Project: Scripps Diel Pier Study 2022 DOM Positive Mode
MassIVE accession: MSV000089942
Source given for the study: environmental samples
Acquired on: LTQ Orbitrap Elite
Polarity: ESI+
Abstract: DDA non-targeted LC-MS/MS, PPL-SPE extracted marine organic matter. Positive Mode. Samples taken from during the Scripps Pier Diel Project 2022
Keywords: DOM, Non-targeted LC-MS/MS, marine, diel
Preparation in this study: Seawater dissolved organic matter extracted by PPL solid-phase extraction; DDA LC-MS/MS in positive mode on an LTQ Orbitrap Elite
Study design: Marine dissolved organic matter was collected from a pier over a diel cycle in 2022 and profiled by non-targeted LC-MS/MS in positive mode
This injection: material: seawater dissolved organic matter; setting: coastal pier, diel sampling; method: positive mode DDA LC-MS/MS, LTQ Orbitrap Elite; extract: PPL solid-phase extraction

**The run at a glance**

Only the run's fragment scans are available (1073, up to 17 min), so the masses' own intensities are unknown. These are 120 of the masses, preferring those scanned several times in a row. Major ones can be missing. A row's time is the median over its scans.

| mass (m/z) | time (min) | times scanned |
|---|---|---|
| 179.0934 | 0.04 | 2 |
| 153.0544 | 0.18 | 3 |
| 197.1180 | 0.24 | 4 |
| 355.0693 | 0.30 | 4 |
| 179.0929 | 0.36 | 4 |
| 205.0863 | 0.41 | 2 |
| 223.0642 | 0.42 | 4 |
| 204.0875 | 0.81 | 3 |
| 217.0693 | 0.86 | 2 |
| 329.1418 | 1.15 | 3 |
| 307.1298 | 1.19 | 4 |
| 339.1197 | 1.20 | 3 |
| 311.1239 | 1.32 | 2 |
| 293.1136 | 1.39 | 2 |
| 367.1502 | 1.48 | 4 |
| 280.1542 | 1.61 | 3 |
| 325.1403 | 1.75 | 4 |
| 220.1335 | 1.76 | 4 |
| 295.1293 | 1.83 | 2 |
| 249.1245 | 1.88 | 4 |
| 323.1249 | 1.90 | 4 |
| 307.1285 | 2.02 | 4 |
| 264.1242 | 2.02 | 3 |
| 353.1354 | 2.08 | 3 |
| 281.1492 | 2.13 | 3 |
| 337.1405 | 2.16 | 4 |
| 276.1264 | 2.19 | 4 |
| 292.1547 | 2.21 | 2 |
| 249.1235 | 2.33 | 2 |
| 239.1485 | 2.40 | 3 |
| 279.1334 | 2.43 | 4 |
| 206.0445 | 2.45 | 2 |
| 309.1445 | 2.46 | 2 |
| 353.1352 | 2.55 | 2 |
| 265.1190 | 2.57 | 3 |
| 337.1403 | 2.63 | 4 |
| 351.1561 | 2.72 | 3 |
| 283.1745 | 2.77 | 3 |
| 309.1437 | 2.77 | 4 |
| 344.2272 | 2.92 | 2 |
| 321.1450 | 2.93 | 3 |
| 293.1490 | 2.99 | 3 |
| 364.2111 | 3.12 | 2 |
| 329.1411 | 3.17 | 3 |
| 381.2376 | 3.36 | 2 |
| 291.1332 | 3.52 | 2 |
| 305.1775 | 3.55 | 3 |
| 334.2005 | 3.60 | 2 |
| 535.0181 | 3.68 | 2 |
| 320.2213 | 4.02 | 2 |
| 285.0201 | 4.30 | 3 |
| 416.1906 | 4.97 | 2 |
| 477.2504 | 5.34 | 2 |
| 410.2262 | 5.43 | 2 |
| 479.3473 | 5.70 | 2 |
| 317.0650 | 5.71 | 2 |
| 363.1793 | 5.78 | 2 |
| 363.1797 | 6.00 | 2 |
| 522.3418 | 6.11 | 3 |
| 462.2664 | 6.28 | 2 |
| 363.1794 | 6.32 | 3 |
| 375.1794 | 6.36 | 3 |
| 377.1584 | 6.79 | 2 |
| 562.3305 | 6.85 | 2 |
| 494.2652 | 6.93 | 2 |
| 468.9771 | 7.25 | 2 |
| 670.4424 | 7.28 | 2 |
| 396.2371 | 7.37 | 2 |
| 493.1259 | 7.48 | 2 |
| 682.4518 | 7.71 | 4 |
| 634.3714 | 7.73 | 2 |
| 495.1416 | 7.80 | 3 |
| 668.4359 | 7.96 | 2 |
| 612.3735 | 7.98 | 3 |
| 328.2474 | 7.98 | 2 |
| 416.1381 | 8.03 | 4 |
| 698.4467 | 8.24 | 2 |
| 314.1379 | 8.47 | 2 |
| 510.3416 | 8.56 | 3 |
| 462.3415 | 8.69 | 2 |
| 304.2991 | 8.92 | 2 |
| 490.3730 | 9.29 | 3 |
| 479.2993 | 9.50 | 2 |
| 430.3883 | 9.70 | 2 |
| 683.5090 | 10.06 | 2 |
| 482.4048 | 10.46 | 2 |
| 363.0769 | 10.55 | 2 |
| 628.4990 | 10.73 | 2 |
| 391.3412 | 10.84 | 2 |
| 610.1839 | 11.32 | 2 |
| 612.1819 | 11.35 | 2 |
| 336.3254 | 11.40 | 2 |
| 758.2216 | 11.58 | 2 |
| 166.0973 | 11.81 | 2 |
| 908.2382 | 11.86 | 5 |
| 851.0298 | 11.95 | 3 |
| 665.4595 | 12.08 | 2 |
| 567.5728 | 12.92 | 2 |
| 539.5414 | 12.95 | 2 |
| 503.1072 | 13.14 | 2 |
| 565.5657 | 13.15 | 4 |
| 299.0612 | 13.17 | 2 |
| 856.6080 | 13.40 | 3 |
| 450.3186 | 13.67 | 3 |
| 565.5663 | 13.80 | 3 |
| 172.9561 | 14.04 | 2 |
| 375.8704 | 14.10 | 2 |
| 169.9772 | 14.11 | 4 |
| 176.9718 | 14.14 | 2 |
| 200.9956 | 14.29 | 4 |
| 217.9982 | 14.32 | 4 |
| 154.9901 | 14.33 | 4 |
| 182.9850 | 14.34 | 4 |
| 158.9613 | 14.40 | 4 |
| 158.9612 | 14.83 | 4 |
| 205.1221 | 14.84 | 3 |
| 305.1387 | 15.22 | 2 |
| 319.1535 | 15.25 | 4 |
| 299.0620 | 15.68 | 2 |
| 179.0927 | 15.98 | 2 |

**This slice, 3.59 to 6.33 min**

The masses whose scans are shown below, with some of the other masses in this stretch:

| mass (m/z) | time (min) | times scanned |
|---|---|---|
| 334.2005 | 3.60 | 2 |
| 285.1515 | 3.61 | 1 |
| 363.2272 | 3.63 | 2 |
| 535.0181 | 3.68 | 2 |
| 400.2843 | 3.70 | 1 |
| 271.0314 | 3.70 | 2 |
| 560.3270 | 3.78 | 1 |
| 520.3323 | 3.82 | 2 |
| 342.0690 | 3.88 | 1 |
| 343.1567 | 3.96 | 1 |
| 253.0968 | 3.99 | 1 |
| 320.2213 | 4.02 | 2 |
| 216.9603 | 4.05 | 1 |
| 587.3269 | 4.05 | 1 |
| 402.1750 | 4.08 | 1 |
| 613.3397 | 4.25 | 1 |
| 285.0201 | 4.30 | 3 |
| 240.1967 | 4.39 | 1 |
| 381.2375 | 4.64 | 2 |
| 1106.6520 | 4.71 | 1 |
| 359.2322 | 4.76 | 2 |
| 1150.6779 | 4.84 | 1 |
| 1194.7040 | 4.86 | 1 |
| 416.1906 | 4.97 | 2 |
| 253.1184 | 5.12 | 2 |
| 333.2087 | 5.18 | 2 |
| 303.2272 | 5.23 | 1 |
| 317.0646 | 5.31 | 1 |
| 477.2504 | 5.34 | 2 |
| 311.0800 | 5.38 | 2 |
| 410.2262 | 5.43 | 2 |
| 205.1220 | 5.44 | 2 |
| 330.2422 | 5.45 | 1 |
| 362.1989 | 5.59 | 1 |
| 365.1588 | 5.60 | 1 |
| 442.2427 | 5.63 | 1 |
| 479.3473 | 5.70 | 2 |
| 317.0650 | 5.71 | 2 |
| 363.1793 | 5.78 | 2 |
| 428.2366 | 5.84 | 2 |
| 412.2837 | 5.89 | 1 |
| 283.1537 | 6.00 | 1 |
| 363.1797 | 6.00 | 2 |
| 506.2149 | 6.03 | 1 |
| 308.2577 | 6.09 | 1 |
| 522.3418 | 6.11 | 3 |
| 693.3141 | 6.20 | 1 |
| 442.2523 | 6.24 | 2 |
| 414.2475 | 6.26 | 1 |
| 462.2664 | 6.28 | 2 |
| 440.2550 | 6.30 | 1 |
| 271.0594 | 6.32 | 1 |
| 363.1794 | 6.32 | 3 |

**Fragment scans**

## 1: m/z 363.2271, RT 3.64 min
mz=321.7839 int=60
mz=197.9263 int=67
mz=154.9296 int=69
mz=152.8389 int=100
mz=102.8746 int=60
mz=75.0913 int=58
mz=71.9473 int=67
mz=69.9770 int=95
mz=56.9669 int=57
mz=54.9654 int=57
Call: Ion formula probably C20H31N2O4+. This scan alone may not settle the call.

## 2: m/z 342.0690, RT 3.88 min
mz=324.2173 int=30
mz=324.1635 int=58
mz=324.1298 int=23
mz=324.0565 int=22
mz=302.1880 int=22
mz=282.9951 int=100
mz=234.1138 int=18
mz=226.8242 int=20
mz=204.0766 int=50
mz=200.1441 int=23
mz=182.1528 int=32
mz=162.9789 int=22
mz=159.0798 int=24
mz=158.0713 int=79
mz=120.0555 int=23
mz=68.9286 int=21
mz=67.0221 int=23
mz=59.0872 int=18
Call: Mass differences fit H2O to 324.0565, C3H9N to 282.9951. Small ions: 120.0555 C6H6N3+.

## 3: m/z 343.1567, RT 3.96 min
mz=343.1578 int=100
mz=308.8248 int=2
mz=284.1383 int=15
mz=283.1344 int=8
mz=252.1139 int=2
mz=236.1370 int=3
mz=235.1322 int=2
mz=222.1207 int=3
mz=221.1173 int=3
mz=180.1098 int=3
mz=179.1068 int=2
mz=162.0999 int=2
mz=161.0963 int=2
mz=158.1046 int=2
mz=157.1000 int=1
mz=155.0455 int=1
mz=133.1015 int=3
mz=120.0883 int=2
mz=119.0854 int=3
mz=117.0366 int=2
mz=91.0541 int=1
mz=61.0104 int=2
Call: Mass differences fit C2H4O2 to 283.1344. Small ions: 157.1000 C12H13+, 119.0854 C9H11+, 91.0541 C7H7+.

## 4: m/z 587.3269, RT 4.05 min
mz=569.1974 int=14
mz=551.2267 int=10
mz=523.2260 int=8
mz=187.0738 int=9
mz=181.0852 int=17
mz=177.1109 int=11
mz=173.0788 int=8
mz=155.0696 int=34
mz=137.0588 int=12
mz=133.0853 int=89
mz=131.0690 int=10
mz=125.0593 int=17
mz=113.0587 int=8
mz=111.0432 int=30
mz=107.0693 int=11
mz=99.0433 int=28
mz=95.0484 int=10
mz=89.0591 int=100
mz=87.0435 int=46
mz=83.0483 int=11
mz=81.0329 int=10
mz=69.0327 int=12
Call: C26H51O14+; most likely C26H50O14 as [M+H]+. No structure assigned. Estimated probability 0.87.
Peaks: 69.0327: C4H5O+; 81.0329: C5H5O+; 83.0483: C5H7O+; 87.0435: C4H7O2+; 89.0591: C4H9O2+; 95.0484: C6H7O+; 99.0433: C5H7O2+; 107.0693: C4H11O3+; 111.0432: C6H7O2+; 113.0587: C6H9O2+; 125.0593: C7H9O2+; 131.0690: C6H11O3+; 133.0853: C6H13O3+; 137.0588: C8H9O2+; 155.0696: C8H11O3+; 177.1109: C8H17O4+; 181.0852: C10H13O3+; 187.0738: C12H11O2+
Candidates for C26H50O14 [M+H]+, with the chance of each: OCCOCCOCCOCCOCCOC1COC2C(OCCOCCOCCOCCOCCO)COC12 (in silico) 9%; O=C(CCCCC(=O)OCCOCCOCCOCCOCCO)OCCOCCOCCOCCOCCO (in silico) 4%; other 87%

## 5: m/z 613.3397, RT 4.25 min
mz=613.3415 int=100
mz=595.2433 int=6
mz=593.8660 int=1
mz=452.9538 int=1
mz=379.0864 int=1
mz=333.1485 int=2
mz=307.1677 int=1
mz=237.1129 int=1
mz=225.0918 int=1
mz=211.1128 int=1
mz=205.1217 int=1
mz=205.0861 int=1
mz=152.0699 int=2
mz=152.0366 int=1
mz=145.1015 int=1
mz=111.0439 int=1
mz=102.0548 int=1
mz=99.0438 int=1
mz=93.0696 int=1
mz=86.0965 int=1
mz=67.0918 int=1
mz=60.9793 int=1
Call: Small ions: 152.0699 C8H10NO2+, 111.0439 C6H7O2+, 102.0548 C4H8NO2+, 99.0438 C5H7O2+, 93.0696 C7H9+.

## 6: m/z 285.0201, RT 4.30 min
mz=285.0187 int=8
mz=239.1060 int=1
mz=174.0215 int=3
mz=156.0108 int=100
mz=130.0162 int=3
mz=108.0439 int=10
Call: [M+H]+ of C10H9ClN4O2S, probably Sulfachloropyridazine, Nc1ccc(S(=O)(=O)Nc2ccc(Cl)nn2)cc1. Estimated probability 0.89. Likely class: Benzene and substituted derivatives.
Peaks: 108.0439: C6H6NO+; 156.0108: C6H6NO2S+ (*S(=O)(=O)c1ccc(N)cc1); 285.0187: C10H10ClN4O2S+ (precursor)
Candidates for C10H9ClN4O2S [M+H]+, with the chance of each: Sulfachloropyridazine, Nc1ccc(S(=O)(=O)Nc2ccc(Cl)nn2)cc1 89%; Sulfaclozine, Nc1ccc(S(=O)(=O)Nc2cncc(Cl)n2)cc1 4%; other 7%

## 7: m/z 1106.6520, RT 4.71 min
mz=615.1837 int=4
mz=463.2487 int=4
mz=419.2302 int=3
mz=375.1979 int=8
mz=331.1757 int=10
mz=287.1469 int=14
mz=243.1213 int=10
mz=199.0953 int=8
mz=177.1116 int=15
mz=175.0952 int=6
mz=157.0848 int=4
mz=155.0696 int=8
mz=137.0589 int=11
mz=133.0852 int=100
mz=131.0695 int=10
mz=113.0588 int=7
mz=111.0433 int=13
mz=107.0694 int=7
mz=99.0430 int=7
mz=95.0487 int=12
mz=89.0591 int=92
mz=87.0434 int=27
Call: Small ions: 155.0696 C8H11O3+, 133.0852 C6H13O3+, 131.0695 C6H11O3+, 113.0588 C6H9O2+, 111.0433 C6H7O2+, 107.0694 C4H11O3+, 95.0487 C6H7O+, 89.0591 C4H9O2+, 87.0434 C4H7O2+.

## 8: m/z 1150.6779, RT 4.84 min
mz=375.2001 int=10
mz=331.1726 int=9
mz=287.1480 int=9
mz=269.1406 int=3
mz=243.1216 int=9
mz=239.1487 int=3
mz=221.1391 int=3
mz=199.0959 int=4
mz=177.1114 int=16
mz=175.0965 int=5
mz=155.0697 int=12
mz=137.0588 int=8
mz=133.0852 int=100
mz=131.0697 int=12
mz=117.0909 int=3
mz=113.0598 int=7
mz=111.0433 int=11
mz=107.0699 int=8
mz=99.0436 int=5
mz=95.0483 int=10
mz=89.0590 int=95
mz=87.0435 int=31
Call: Small ions: 155.0697 C8H11O3+, 133.0852 C6H13O3+, 131.0697 C6H11O3+, 111.0433 C6H7O2+, 107.0699 C4H11O3+, 99.0436 C5H7O2+, 95.0483 C6H7O+, 89.0590 C4H9O2+, 87.0435 C4H7O2+.

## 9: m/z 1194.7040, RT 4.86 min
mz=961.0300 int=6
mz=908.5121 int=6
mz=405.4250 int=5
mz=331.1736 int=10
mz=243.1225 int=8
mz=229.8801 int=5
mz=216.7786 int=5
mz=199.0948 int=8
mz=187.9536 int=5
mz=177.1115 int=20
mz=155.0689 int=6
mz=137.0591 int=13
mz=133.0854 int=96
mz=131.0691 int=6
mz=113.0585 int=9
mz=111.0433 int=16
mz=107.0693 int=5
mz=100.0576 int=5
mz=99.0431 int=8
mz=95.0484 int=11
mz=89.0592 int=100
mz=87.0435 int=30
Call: Small ions: 137.0591 C8H9O2+, 133.0854 C6H13O3+, 111.0433 C6H7O2+, 107.0693 C4H11O3+, 95.0484 C6H7O+, 89.0592 C4H9O2+, 87.0435 C4H7O2+.

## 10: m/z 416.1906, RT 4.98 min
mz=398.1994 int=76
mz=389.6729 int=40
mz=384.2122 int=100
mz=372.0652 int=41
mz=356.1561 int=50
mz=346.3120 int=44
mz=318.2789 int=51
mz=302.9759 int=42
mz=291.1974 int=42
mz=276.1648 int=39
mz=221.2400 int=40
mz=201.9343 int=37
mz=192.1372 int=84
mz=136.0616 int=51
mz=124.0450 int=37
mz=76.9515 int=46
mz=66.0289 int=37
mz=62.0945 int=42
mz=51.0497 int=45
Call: Ion formula probably C19H30NO9+. Another ion of the same compound would help confirm this.

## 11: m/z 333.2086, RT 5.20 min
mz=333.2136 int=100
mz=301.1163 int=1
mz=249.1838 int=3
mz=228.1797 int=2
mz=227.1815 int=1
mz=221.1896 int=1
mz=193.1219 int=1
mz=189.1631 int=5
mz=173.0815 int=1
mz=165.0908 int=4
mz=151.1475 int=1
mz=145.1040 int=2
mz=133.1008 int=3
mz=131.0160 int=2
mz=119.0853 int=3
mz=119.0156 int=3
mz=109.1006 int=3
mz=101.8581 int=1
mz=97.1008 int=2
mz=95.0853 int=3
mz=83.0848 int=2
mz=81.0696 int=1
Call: Small ions: 173.0815 C9H9N4+, 151.1475 C11H19+, 133.1008 C10H13+, 119.0853 C9H11+, 109.1006 C8H13+, 97.1008 C7H13+, 95.0853 C7H11+, 83.0848 C6H11+, 81.0696 C6H9+.

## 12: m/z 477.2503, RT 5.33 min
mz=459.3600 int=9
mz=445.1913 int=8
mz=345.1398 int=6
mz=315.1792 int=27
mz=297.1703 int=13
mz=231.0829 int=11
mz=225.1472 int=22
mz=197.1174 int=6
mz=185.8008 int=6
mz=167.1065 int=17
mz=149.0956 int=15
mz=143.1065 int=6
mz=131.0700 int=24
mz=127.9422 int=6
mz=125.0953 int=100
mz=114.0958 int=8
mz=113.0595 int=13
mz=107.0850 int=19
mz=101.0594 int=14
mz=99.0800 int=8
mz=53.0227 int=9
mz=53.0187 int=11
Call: Small ions: 149.0956 C10H13O+, 131.0700 C6H11O3+, 125.0953 C8H13O+, 113.0595 C6H9O2+, 107.0850 C8H11+, 101.0594 C5H9O2+, 99.0800 C6H11O+.

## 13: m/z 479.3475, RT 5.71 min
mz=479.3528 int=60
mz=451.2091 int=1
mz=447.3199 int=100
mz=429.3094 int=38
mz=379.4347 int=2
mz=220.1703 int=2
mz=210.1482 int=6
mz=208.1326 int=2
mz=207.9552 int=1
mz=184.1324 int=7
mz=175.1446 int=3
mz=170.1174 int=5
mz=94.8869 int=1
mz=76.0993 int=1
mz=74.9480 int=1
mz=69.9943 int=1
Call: Mass differences fit CH4O to 447.3199. Candidate ion formulas, none certain: C27H47N2O5+ 0.72. Assuming C27H47N2O5+: peaks explained: 447.3199 C26H43N2O4+, 429.3094 C26H41N2O3+, 210.1482 C12H20NO2+, 184.1324 C10H18NO2+, 170.1174 C9H16NO2+.

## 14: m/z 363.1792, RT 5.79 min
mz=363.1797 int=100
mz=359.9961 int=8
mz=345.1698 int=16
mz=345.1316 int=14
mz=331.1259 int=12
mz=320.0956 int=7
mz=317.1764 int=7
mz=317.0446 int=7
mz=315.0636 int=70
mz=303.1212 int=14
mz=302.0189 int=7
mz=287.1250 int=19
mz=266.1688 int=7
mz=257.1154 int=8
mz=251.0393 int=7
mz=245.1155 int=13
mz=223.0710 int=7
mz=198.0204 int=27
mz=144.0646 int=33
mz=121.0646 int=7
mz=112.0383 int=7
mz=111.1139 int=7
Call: The ion is C20H27O6+. This scan alone may not settle the call.

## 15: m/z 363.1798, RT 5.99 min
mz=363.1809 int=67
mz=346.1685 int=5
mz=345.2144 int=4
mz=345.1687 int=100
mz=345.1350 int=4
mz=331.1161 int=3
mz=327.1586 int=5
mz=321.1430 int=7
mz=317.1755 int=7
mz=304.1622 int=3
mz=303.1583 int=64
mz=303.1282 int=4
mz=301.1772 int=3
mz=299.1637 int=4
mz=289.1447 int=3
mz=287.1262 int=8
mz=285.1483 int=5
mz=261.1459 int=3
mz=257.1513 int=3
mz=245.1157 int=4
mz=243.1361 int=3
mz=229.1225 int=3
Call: Mass differences fit H2O to 345.1687, C2H4O2 to 303.1583.

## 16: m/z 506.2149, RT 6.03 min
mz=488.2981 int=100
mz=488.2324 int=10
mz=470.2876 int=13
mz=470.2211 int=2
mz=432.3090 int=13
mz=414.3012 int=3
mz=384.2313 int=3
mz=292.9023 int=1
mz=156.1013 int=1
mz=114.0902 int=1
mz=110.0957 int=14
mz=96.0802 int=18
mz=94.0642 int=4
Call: Small ions: 110.0957 C7H12N+, 96.0802 C6H10N+.

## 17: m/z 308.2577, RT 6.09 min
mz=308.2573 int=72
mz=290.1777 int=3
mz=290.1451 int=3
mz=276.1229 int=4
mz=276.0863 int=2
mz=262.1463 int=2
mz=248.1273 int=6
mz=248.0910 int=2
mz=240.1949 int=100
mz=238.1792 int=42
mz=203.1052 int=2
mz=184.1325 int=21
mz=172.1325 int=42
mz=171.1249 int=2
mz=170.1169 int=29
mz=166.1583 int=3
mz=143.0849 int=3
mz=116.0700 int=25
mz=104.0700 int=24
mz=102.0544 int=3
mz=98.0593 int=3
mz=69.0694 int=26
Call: Ion formula probably C19H34NO2+. Estimated probability 0.85.
Peaks: 69.0694: C5H9+; 104.0700: C4H10NO2+; 116.0700: C5H10NO2+; 170.1169: C9H16NO2+; 172.1325: C9H18NO2+; 184.1325: C10H18NO2+; 238.1792: C14H24NO2+ (loss of C5H10); 240.1949: C14H26NO2+ (loss of C5H8); 308.2573: C19H34NO2+ (precursor)

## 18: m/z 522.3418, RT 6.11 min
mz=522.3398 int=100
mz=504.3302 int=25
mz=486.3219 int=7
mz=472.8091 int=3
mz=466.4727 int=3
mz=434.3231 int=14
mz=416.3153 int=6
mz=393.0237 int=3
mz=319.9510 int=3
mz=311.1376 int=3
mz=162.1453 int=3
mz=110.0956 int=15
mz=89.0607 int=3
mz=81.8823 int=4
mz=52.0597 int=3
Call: Ion formula probably C29H48NO7+. This spectrum alone may not be enough to confirm it.

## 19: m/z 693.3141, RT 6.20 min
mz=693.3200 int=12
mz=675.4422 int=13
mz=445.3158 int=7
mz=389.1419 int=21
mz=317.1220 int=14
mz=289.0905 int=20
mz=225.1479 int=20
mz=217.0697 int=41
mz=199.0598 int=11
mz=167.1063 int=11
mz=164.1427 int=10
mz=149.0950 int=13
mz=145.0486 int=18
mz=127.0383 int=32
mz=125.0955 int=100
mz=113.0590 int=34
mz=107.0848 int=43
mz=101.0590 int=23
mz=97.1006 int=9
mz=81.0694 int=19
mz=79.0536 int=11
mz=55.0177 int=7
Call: Small ions: 167.1063 C10H15O2+, 164.1427 C11H18N+, 149.0950 C10H13O+, 145.0486 C6H9O4+, 127.0383 C6H7O3+, 125.0955 C8H13O+, 113.0590 C6H9O2+, 107.0848 C8H11+, 101.0590 C5H9O2+, 97.1006 C7H13+, 81.0694 C6H9+, 79.0536 C6H7+, 55.0177 C3H3O+.

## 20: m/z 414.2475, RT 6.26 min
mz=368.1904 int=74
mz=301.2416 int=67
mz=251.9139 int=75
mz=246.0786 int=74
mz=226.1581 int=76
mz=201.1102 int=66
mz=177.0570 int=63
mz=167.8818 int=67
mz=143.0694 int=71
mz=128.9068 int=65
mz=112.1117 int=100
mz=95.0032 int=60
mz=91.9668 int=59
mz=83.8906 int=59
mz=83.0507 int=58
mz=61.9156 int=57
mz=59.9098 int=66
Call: Ion formula probably C21H36NO7+. This scan alone may not settle the call.

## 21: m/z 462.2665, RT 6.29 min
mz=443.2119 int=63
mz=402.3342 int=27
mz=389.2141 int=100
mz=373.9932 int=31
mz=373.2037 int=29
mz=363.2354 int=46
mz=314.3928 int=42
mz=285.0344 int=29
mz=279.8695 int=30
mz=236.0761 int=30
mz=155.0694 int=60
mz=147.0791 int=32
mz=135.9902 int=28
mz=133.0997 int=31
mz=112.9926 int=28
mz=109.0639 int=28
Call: Ion formula probably C26H40NO4S+. This scan alone may not settle the call.

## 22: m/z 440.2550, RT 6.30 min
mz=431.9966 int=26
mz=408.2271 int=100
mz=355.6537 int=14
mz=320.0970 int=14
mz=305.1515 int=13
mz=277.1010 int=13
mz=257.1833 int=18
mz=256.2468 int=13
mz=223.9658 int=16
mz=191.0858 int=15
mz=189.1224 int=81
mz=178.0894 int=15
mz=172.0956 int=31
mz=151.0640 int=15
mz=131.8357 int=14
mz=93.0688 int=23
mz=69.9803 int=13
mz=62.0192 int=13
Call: Mass differences fit CH4O to 408.2271. Small ions: 172.0956 C8H14NO3+.

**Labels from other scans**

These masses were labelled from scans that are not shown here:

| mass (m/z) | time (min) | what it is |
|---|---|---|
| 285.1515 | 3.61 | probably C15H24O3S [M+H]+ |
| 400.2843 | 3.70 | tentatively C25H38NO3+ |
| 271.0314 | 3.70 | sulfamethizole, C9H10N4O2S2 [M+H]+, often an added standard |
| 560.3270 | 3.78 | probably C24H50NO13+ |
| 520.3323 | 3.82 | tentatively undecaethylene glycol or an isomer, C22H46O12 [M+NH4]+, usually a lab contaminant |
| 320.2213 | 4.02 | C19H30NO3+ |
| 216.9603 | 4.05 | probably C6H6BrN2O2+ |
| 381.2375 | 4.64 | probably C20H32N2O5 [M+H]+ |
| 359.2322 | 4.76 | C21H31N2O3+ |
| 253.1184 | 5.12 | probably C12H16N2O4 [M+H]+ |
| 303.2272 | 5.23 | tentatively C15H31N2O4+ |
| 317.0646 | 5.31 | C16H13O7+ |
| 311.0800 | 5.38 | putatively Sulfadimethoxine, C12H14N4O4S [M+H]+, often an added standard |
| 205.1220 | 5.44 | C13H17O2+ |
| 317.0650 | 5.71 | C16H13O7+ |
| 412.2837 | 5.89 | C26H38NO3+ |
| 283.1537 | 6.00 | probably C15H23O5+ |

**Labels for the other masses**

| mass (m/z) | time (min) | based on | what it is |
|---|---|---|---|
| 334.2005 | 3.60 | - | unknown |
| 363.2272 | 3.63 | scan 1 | tentatively C20H31N2O4+ |
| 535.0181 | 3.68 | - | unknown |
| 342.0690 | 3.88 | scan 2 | unknown |
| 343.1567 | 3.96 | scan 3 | unknown |
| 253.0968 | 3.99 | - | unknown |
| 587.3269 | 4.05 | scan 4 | probably C26H50O14 [M+H]+ |
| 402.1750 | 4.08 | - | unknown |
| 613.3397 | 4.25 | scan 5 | unknown |
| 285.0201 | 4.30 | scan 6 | likely Sulfachloropyridazine, C10H9ClN4O2S [M+H]+, often an added standard |
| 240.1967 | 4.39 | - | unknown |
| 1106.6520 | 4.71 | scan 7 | unknown |
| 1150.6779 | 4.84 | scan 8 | unknown |
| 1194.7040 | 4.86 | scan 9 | unknown |
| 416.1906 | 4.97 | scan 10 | tentatively C19H30NO9+ |
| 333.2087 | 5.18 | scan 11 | unknown |
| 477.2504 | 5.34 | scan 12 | unknown |
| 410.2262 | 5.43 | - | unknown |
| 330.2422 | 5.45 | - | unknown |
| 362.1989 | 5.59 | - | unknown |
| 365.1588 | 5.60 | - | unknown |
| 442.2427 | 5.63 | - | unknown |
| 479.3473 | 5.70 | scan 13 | unknown |
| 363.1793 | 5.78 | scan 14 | probably C20H27O6+ |
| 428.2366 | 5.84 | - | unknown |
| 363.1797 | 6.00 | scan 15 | unknown |
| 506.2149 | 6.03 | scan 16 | unknown |
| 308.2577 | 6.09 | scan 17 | tentatively C19H34NO2+ |
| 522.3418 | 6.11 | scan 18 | tentatively C29H48NO7+ |
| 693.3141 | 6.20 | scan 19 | unknown |
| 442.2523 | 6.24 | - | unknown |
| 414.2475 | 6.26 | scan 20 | tentatively C21H36NO7+ |
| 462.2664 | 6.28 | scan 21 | tentatively C26H40NO4S+ |
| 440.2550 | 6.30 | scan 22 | unknown |
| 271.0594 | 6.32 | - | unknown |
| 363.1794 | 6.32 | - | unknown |